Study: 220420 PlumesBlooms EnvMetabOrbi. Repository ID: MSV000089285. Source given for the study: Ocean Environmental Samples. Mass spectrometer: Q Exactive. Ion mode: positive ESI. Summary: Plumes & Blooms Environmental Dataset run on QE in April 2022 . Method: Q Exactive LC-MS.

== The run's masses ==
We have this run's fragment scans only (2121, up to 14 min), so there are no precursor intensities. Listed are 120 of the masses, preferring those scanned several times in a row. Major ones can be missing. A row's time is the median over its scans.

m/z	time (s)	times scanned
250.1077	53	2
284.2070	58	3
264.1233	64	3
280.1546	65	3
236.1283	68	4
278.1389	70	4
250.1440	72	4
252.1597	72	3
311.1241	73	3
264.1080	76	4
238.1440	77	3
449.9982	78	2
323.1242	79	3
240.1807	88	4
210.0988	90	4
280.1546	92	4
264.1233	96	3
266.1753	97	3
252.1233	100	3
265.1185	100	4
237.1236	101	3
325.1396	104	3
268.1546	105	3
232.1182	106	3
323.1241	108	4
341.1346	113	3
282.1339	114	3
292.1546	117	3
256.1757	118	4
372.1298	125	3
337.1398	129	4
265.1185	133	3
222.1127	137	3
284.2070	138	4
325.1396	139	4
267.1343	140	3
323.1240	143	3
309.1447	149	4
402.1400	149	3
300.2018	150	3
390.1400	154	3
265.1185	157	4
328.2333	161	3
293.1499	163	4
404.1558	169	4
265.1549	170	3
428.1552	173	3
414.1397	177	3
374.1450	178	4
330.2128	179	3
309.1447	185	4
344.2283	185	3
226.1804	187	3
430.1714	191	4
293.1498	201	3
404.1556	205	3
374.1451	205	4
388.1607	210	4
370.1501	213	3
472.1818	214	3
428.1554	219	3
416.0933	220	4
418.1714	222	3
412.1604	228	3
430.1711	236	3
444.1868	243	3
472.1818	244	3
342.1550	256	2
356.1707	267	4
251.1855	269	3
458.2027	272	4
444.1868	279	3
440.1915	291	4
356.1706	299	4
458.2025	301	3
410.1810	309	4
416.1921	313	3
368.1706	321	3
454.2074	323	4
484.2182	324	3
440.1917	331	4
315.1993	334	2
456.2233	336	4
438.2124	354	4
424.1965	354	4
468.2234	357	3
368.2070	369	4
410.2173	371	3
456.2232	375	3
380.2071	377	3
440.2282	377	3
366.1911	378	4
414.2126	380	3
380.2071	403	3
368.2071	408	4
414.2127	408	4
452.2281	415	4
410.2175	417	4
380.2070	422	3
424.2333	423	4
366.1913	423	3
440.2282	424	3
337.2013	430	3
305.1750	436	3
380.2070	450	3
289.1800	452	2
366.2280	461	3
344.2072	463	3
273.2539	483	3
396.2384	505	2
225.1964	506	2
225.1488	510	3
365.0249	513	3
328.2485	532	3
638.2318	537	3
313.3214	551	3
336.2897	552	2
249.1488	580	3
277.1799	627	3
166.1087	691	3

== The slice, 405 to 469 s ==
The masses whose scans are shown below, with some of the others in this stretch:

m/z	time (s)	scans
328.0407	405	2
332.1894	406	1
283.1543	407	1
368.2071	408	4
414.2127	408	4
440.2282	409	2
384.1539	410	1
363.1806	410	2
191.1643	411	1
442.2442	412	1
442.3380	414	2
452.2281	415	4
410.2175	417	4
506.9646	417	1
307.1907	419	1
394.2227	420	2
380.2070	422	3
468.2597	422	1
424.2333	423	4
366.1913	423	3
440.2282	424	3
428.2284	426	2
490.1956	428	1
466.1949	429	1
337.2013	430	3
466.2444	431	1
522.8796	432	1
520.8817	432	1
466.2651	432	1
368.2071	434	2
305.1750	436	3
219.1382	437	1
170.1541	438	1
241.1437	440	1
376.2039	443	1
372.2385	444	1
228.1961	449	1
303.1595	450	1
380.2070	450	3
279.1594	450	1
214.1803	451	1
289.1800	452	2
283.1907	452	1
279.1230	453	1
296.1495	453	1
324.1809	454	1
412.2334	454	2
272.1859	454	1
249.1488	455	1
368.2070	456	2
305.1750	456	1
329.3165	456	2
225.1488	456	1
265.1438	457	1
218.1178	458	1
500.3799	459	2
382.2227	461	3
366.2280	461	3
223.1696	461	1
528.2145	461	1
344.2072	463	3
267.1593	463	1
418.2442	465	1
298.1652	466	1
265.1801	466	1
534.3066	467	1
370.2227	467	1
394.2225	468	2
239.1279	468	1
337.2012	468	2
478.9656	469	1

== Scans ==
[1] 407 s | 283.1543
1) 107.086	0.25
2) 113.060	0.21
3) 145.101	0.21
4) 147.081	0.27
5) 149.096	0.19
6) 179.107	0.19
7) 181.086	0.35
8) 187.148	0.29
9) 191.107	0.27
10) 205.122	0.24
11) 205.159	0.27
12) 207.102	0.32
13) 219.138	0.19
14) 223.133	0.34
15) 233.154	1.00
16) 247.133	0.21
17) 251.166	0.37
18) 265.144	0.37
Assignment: Likely formula C15H22O5 ([M+H]+, ion C15H23O5+). Estimated probability 0.81.
Assigned peaks: 265.144 C15H21O4+ loss of H2O; 247.133 C15H19O3+ loss of 2 H2O; 223.133 C13H19O3+ loss of C2H4O2; 219.138 C14H19O2+ loss of CH2O2 + H2O; 207.102 C12H15O3+ loss of C3H8O2; 205.159 C14H21O+ loss of CH2O4; 205.122 C13H17O2+ loss of C2H6O3; 191.107 C12H15O2+ loss of C3H8O3; 187.148 C14H19+ loss of CH4O5; 181.086 C10H13O3+; 179.107 C11H15O2+; 149.096 C10H13O+; 147.081 C10H11O+; 145.101 C11H13+; 113.060 C6H9O2+; 107.086 C8H11+

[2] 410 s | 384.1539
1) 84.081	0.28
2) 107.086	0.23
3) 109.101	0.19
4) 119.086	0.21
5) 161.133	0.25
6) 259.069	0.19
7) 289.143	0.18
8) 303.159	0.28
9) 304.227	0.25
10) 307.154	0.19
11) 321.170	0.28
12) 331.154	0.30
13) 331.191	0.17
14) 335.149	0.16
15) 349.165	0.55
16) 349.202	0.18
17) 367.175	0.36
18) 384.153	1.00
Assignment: By mass alone: 161.133 C12H17+, 119.086 C9H11+, 109.101 C8H13+, 107.086 C8H11+, 84.081 C5H10N+.

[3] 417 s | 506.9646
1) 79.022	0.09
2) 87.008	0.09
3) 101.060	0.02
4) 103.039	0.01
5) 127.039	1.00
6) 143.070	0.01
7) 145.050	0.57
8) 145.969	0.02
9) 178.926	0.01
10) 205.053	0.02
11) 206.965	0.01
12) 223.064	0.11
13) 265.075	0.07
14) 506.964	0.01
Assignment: By mass alone: 145.050 C6H9O4+, 127.039 C6H7O3+, 87.008 C3H3O3+.

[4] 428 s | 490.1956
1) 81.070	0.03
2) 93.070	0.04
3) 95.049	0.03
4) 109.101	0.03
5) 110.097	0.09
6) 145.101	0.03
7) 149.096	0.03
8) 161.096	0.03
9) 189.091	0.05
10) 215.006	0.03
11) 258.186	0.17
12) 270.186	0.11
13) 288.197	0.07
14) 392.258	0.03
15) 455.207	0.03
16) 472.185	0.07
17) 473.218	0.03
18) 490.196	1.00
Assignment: Candidate ion formulas, none certain: C26H37BrNO3+ 0.18. Precursor loses H2O to 472.185. By mass alone: 149.096 C10H13O+, 145.101 C11H13+, 110.097 C7H12N+, 109.101 C8H13+, 95.049 C6H7O+, 93.070 C7H9+, 81.070 C6H9+.

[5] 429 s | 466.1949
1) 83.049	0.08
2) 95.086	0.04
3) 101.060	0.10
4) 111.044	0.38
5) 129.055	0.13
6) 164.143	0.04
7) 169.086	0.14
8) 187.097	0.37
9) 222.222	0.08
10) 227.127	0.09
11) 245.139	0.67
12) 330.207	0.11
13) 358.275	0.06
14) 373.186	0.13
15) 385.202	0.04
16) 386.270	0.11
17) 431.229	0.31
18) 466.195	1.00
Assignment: Candidate ion formulas, none certain: C23H29N3NaO6+ 0.14. By mass alone: 169.086 C9H13O3+, 164.143 C11H18N+, 129.055 C6H9O3+, 111.044 C6H7O2+, 101.060 C5H9O2+, 95.086 C7H11+, 83.049 C5H7O+.

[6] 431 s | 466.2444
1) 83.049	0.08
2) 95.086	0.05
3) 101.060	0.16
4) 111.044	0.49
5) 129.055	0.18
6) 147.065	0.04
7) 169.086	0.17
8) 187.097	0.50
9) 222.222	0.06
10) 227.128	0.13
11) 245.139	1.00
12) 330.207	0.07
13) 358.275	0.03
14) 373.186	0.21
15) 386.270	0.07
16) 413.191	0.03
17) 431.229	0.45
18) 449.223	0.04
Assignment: Likely formula C24H32O8 ([M+NH4]+, ion C24H36NO8+). A better scan would help confirm this. Estimated probability 0.78.
Assigned peaks: 373.186 C18H29O8+ loss of C6H7N; 330.207 C20H28NO3+; 245.139 C12H21O5+; 227.128 C12H19O4+; 222.222 C15H28N+; 187.097 C9H15O4+; 169.086 C9H13O3+; 129.055 C6H9O3+; 111.044 C6H7O2+; 101.060 C5H9O2+; 95.086 C7H11+; 83.049 C5H7O+

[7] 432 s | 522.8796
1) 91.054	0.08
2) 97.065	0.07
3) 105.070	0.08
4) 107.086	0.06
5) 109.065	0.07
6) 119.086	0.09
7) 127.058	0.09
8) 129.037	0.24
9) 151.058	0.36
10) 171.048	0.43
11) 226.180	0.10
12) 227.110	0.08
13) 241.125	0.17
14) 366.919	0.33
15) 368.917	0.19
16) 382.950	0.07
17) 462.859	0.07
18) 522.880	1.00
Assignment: Precursor loses C2H4O2 to 462.859. By mass alone: 119.086 C9H11+, 109.065 C7H9O+, 107.086 C8H11+, 105.070 C8H9+, 97.065 C6H9O+, 91.054 C7H7+.

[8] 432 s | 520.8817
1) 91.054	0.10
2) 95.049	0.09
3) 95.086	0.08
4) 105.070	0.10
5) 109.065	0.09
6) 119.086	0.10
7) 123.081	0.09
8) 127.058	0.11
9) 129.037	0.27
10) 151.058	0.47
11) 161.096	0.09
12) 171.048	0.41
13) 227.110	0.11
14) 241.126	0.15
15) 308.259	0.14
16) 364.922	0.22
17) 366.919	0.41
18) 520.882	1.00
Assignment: By mass alone: 123.081 C8H11O+, 119.086 C9H11+, 109.065 C7H9O+, 105.070 C8H9+, 95.086 C7H11+, 95.049 C6H7O+, 91.054 C7H7+.

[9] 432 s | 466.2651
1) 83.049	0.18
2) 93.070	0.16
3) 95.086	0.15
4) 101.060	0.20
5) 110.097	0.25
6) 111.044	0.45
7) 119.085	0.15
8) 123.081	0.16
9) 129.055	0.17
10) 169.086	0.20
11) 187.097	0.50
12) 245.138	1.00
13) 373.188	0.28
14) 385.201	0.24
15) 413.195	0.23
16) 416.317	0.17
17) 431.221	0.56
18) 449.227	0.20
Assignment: By mass alone: 129.055 C6H9O3+, 123.081 C8H11O+, 119.085 C9H11+, 111.044 C6H7O2+, 110.097 C7H12N+, 101.060 C5H9O2+, 95.086 C7H11+, 93.070 C7H9+, 83.049 C5H7O+.

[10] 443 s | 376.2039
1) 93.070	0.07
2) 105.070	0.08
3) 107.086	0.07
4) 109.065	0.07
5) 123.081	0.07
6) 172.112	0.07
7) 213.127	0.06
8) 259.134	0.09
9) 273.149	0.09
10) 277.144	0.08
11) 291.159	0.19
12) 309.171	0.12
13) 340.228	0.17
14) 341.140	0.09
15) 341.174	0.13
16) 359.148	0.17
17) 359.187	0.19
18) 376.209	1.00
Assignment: Precursor loses HCl to 340.228. By mass alone: 172.112 C12H14N+, 123.081 C8H11O+, 109.065 C7H9O+, 107.086 C8H11+, 105.070 C8H9+, 93.070 C7H9+.

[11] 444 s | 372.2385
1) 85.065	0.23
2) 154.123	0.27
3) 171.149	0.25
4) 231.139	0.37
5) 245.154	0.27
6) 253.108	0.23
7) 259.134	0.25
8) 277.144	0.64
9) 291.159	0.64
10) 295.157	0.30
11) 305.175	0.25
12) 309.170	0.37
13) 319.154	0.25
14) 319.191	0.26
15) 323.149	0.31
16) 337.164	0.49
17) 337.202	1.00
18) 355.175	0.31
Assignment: Ion formula probably C19H34NO6+. Estimated probability 0.81.
Assigned peaks: 337.202 C19H29O5+ loss of H2O + NH3; 319.191 C19H27O4+ loss of 2 H2O + NH3; 309.170 C17H25O5+; 305.175 C18H25O4+; 291.159 C17H23O4+; 277.144 C16H21O4+; 259.134 C16H19O3+; 245.154 C16H21O2+; 154.123 C9H16NO+; 85.065 C5H9O+

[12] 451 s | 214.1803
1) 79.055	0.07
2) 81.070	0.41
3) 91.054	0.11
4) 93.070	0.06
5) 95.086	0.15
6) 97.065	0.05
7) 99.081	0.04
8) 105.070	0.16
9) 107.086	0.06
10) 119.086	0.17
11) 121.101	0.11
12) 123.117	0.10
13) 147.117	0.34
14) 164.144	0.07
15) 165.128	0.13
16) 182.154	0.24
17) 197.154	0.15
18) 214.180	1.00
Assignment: The ion is C12H24NO2+. Estimated probability 1.00.
Assigned peaks: 214.180 C12H24NO2+ (precursor); 197.154 C12H21O2+ loss of NH3; 182.154 C11H20NO+ loss of CH4O; 165.128 C11H17O+; 164.144 C11H18N+; 147.117 C11H15+; 123.117 C9H15+ loss of C3H9NO2; 121.101 C9H13+; 119.086 C9H11+; 107.086 C8H11+; 105.070 C8H9+; 99.081 C6H11O+; 97.065 C6H9O+; 95.086 C7H11+; 93.070 C7H9+; 91.054 C7H7+; 81.070 C6H9+; 79.055 C6H7+

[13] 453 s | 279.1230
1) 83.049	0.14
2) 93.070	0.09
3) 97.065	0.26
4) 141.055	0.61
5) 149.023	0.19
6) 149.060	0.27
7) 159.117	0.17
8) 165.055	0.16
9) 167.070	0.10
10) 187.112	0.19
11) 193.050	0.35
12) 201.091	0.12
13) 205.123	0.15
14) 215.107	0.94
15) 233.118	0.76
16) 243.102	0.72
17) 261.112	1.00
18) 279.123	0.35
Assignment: The ion is C15H19O5+. Estimated probability 1.00.
Assigned peaks: 279.123 C15H19O5+ (precursor); 261.112 C15H17O4+ loss of H2O; 243.102 C15H15O3+ loss of 2 H2O; 233.118 C14H17O3+ loss of CH2O2; 215.107 C14H15O2+ loss of CH2O2 + H2O; 205.123 C13H17O2+ loss of C2H2O3; 201.091 C13H13O2+ loss of C2H6O3; 193.050 C10H9O4+ loss of C5H10O; 187.112 C13H15O+ loss of C2H4O4; 167.070 C9H11O3+; 165.055 C9H9O3+; 159.117 C12H15+; 149.060 C9H9O2+; 149.023 C8H5O3+; 141.055 C7H9O3+; 97.065 C6H9O+; 93.070 C7H9+; 83.049 C5H7O+

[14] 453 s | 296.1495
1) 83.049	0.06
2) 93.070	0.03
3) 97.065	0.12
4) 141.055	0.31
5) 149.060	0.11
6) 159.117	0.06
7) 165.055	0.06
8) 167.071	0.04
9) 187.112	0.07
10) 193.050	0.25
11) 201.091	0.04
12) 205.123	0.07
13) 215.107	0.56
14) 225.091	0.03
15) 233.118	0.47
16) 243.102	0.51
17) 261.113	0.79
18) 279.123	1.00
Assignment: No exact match. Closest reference: Ambrosic acid, C=C(C(=O)O)C1CC2(C)C(=O)CCC23OC1CC3C ([M+NH4]+ 282.1700), shifted by +13.9793 (+O -H2). That gives C15H18O5 ([M+NH4]+). The scaffold is a hypothesis.
Assigned peaks: 279.123 C15H19O5+ loss of NH3; 261.113 C15H17O4+ loss of H2O + NH3; 243.102 C15H15O3+ loss of 2 H2O + NH3; 233.118 C14H17O3+ loss of CH5NO2; 225.091 C15H13O2+; 215.107 C14H15O2+; 205.123 C13H17O2+ loss of C2H5NO3; 201.091 C13H13O2+; 187.112 C13H15O+; 159.117 C12H15+; 141.055 C7H9O3+

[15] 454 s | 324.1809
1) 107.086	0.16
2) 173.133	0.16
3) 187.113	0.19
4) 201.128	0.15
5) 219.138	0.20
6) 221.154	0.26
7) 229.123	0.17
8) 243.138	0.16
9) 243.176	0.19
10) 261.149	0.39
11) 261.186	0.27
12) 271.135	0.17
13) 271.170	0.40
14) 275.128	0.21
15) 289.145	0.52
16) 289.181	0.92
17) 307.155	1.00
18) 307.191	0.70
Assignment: Likely formula C17H22O5 ([M+NH4]+, ion C17H26NO5+). Estimated probability 0.95.
Assigned peaks: 307.155 C17H23O5+ loss of NH3; 289.145 C17H21O4+ loss of H2O + NH3; 275.128 C16H19O4+; 261.149 C16H21O3+ loss of CH5NO2; 243.138 C16H19O2+; 229.123 C15H17O2+; 221.154 C14H21O2+; 219.138 C14H19O2+; 201.128 C14H17O+; 187.113 C13H15O+; 173.133 C13H17+; 107.086 C8H11+

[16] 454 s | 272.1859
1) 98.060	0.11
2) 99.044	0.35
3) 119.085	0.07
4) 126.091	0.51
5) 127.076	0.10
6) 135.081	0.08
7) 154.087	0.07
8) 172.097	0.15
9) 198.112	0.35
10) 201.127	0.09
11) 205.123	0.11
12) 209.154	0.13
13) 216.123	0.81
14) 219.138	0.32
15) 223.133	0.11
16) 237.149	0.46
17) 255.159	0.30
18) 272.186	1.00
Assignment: The ion is C14H26NO4+. Estimated probability 0.97.
Assigned peaks: 272.186 C14H26NO4+ (precursor); 255.159 C14H23O4+ loss of NH3; 237.149 C14H21O3+ loss of H2O + NH3; 223.133 C13H19O3+; 219.138 C14H19O2+ loss of 2 H2O + NH3; 216.123 C10H18NO4+ loss of C4H8; 209.154 C13H21O2+ loss of CH5NO2; 205.123 C13H17O2+; 201.127 C14H17O+; 198.112 C10H16NO3+ loss of C4H10O; 172.097 C8H14NO3+; 154.087 C8H12NO2+; 135.081 C9H11O+; 127.076 C7H11O2+; 126.091 C7H12NO+; 119.085 C9H11+; 99.044 C5H7O2+; 98.060 C5H8NO+

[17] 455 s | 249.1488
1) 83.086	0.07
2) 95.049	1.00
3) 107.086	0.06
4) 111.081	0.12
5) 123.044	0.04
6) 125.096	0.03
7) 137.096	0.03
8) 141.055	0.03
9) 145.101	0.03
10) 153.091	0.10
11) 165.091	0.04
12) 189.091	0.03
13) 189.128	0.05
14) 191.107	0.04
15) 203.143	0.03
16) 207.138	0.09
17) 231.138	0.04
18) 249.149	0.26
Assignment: The ion is C15H21O3+. Estimated probability 1.00.
Assigned peaks: 249.149 C15H21O3+ (precursor); 231.138 C15H19O2+ loss of H2O; 207.138 C13H19O2+ loss of C2H2O; 189.128 C13H17O+ loss of C2H4O2; 153.091 C9H13O2+ loss of C6H8O; 111.081 C7H11O+; 107.086 C8H11+; 95.049 C6H7O+; 83.086 C6H11+

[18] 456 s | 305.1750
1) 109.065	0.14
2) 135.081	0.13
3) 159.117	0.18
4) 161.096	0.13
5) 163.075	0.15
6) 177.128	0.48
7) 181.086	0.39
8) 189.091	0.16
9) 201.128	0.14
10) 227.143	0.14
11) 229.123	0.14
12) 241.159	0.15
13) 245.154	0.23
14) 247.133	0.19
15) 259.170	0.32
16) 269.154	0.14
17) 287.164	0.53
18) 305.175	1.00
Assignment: The ion is C18H25O4+. Estimated probability 1.00.
Assigned peaks: 305.175 C18H25O4+ (precursor); 287.164 C18H23O3+ loss of H2O; 269.154 C18H21O2+ loss of 2 H2O; 259.170 C17H23O2+ loss of CH2O2; 247.133 C15H19O3+ loss of C3H6O; 245.154 C16H21O2+ loss of C2H4O2; 241.159 C17H21O+ loss of CH2O2 + H2O; 229.123 C15H17O2+ loss of C3H8O2; 227.143 C16H19O+ loss of C2H6O3; 201.128 C14H17O+; 189.091 C12H13O2+; 181.086 C10H13O3+; 177.128 C12H17O+; 163.075 C10H11O2+; 161.096 C11H13O+; 159.117 C12H15+; 135.081 C9H11O+; 109.065 C7H9O+

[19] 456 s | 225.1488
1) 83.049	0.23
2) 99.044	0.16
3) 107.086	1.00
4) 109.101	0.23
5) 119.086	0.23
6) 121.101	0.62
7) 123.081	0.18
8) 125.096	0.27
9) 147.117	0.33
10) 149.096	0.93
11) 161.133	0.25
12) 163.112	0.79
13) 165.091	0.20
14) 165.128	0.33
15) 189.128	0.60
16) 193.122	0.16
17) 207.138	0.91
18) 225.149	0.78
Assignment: Likely formula C13H20O3 ([M+H]+, ion C13H21O3+). Estimated probability 0.80.
Assigned peaks: 225.149 C13H21O3+ (precursor); 207.138 C13H19O2+ loss of H2O; 193.122 C12H17O2+ loss of CH4O; 189.128 C13H17O+ loss of 2 H2O; 165.128 C11H17O+ loss of C2H4O2; 165.091 C10H13O2+ loss of C3H8O; 163.112 C11H15O+ loss of C2H6O2; 161.133 C12H17+ loss of CH2O2 + H2O; 149.096 C10H13O+ loss of C3H8O2; 147.117 C11H15+ loss of C2H6O3; 125.096 C8H13O+; 123.081 C8H11O+; 121.101 C9H13+; 119.086 C9H11+; 109.101 C8H13+; 107.086 C8H11+; 99.044 C5H7O2+; 83.049 C5H7O+

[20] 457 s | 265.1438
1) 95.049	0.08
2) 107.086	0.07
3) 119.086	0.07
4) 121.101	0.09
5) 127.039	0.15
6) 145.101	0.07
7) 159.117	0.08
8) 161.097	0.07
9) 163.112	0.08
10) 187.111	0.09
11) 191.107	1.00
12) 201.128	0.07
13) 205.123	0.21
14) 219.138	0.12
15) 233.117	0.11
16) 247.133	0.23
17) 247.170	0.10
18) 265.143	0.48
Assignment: The ion is C15H21O4+. Estimated probability 1.00.
Assigned peaks: 265.143 C15H21O4+ (precursor); 247.133 C15H19O3+ loss of H2O; 233.117 C14H17O3+ loss of CH4O; 219.138 C14H19O2+ loss of CH2O2; 205.123 C13H17O2+ loss of C2H4O2; 201.128 C14H17O+ loss of CH2O2 + H2O; 191.107 C12H15O2+ loss of C3H6O2; 187.111 C13H15O+ loss of C2H6O3; 163.112 C11H15O+; 161.097 C11H13O+; 159.117 C12H15+; 145.101 C11H13+; 127.039 C6H7O3+; 121.101 C9H13+; 119.086 C9H11+; 107.086 C8H11+; 95.049 C6H7O+

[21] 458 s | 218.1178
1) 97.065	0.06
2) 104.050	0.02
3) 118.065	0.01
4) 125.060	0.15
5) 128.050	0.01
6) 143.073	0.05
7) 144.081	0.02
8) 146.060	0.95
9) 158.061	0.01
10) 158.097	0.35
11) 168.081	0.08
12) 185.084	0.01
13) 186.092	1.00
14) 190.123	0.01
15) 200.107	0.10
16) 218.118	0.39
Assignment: Likely formula C13H15NO2 ([M+H]+, ion C13H16NO2+). Estimated probability 0.77.
Assigned peaks: 218.118 C13H16NO2+ (precursor); 200.107 C13H14NO+ loss of H2O; 186.092 C12H12NO+ loss of CH4O; 168.081 C12H10N+; 158.097 C11H12N+ loss of C2H4O2; 146.060 C9H8NO+ loss of C4H8O; 125.060 C7H9O2+ loss of C6H7N; 97.065 C6H9O+

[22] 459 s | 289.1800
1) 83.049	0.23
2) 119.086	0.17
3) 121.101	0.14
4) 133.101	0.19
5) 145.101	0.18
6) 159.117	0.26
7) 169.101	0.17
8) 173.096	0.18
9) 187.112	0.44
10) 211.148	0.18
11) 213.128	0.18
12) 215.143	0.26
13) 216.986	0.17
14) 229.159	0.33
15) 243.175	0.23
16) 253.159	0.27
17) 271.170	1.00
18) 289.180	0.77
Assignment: The ion is C18H25O3+. Estimated probability 0.99.
Assigned peaks: 289.180 C18H25O3+ (precursor); 271.170 C18H23O2+ loss of H2O; 253.159 C18H21O+ loss of 2 H2O; 243.175 C17H23O+ loss of CH2O2; 229.159 C16H21O+ loss of C2H4O2; 215.143 C15H19O+ loss of C3H6O2; 213.128 C15H17O+ loss of C3H8O2; 211.148 C16H19+ loss of C2H6O3; 187.112 C13H15O+; 173.096 C12H13O+; 169.101 C13H13+; 159.117 C12H15+; 145.101 C11H13+; 133.101 C10H13+; 121.101 C9H13+; 119.086 C9H11+; 83.049 C5H7O+

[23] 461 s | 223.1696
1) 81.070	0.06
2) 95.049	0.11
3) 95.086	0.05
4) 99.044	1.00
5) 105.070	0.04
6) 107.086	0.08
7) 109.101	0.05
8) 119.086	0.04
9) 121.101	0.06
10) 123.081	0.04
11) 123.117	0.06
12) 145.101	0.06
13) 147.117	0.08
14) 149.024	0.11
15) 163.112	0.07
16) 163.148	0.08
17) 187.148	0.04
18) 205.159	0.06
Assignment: The ion is C14H23O2+. Estimated probability 1.00.
Assigned peaks: 205.159 C14H21O+ loss of H2O; 163.148 C12H19+ loss of C2H4O2; 163.112 C11H15O+ loss of C3H8O; 147.117 C11H15+ loss of C3H8O2; 145.101 C11H13+; 123.117 C9H15+; 123.081 C8H11O+; 121.101 C9H13+; 119.086 C9H11+; 109.101 C8H13+; 107.086 C8H11+; 99.044 C5H7O2+; 95.086 C7H11+; 95.049 C6H7O+; 81.070 C6H9+

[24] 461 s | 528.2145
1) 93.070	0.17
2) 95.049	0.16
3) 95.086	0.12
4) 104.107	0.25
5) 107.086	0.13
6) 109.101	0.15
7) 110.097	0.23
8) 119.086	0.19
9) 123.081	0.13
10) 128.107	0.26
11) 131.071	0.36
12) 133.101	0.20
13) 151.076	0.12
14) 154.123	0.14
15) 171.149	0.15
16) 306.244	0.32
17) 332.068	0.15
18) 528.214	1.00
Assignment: Candidate ion formulas, none certain: C28H35NO7P+ 0.61; C25H35N3NaO6S+ 0.13. The first would be C28H34NO7P as [M+H]+. If C28H35NO7P+: fragments: 332.068 C16H15NO5P+, 154.123 C9H16NO+, 151.076 C9H11O2+, 133.101 C10H13+, 131.071 C6H11O3+, 128.107 C7H14NO+, 123.081 C8H11O+, 119.086 C9H11+, 110.097 C7H12N+, 109.101 C8H13+, 107.086 C8H11+, 104.107 C5H14NO+, 95.086 C7H11+, 95.049 C6H7O+, 93.070 C7H9+.

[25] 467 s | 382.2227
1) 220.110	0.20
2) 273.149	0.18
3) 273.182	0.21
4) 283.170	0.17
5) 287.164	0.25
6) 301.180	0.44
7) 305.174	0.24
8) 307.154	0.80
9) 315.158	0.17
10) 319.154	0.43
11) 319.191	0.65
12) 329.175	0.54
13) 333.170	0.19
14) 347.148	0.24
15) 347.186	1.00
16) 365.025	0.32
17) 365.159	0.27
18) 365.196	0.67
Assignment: Likely formula C20H28O6 ([M+NH4]+, ion C20H32NO6+). Estimated probability 0.95.
Assigned peaks: 365.196 C20H29O6+ loss of NH3; 347.186 C20H27O5+ loss of H2O + NH3; 333.170 C19H25O5+; 329.175 C20H25O4+ loss of 2 H2O + NH3; 319.191 C19H27O4+ loss of CH5NO2; 319.154 C18H23O5+; 307.154 C17H23O5+ loss of C3H9NO; 305.174 C18H25O4+ loss of C2H7NO2; 301.180 C19H25O3+; 287.164 C18H23O3+; 283.170 C19H23O2+; 273.149 C17H21O3+; 220.110 C13H16O3+•

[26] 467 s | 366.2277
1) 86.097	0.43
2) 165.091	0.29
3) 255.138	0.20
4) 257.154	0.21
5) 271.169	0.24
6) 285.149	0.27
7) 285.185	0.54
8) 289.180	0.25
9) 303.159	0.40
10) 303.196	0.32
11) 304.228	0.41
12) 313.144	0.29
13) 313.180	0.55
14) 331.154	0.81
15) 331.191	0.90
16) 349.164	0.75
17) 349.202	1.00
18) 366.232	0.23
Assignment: The ion is C20H32NO5+. Estimated probability 1.00.
Assigned peaks: 366.232 C20H32NO5+ (precursor); 349.202 C20H29O5+ loss of NH3; 331.191 C20H27O4+ loss of H2O + NH3; 313.180 C20H25O3+ loss of 2 H2O + NH3; 304.228 C19H30NO2+ loss of CH2O3; 303.196 C19H27O3+ loss of CH5NO2; 303.159 C18H23O4+; 289.180 C18H25O3+ loss of C2H7NO2; 285.185 C19H25O2+; 285.149 C18H21O3+; 257.154 C17H21O2+; 255.138 C17H19O2+; 165.091 C10H13O2+

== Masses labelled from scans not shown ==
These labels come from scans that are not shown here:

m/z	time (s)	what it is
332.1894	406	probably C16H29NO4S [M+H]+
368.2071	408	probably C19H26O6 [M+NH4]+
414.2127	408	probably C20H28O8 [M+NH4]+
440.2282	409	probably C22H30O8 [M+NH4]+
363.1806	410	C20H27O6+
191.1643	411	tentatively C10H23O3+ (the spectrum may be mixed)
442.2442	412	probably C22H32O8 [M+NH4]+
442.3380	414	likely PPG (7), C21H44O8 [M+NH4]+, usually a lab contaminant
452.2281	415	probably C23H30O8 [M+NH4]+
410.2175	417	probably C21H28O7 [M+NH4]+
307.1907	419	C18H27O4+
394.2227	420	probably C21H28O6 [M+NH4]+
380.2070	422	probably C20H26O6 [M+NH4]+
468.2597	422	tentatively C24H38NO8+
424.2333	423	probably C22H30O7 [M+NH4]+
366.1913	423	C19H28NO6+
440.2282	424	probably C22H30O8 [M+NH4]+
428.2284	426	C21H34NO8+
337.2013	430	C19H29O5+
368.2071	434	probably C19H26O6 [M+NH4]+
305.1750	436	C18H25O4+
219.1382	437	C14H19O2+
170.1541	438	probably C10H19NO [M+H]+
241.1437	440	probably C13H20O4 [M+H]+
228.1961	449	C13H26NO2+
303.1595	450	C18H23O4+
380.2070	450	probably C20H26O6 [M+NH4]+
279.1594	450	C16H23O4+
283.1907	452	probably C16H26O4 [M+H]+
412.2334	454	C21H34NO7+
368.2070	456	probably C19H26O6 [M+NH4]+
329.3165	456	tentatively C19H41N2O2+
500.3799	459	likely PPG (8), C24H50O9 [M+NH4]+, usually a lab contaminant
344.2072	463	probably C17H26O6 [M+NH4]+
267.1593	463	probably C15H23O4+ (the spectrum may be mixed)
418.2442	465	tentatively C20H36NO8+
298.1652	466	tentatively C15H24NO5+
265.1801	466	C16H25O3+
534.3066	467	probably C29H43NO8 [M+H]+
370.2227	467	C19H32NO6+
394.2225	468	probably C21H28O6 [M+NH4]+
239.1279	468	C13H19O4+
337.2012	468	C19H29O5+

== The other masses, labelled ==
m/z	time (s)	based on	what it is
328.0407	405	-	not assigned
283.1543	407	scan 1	probably C15H22O5 [M+H]+
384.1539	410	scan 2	not assigned
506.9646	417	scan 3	not assigned
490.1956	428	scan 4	not assigned
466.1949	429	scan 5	not assigned
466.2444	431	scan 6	probably C24H32O8 [M+NH4]+
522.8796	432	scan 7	not assigned
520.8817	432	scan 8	not assigned
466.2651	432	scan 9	not assigned
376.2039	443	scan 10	not assigned
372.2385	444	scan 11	tentatively C19H34NO6+
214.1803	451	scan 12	C12H24NO2+
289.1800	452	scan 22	C18H25O3+
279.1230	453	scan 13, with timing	probably [M+H]+ of the molecule that gives 296.1495 (C15H18O5)
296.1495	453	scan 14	probably C15H18O5 [M+NH4]+
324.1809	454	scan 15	probably C17H22O5 [M+NH4]+
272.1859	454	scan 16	C14H26NO4+
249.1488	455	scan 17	C15H21O3+
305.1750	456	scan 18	C18H25O4+
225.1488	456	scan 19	probably C13H20O3 [M+H]+
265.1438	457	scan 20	C15H21O4+
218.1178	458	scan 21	probably C13H15NO2 [M+H]+
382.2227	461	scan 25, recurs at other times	probably C20H28O6 [M+NH4]+ (perhaps background, or a peak's tail)
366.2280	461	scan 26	C20H32NO5+
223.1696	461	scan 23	C14H23O2+
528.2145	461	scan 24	not assigned
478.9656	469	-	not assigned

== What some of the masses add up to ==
- At 453 s, 2 masses probably come from one molecule, C15H18O5: 296.1495 [M+NH4]+ and 279.1230 [M+H]+.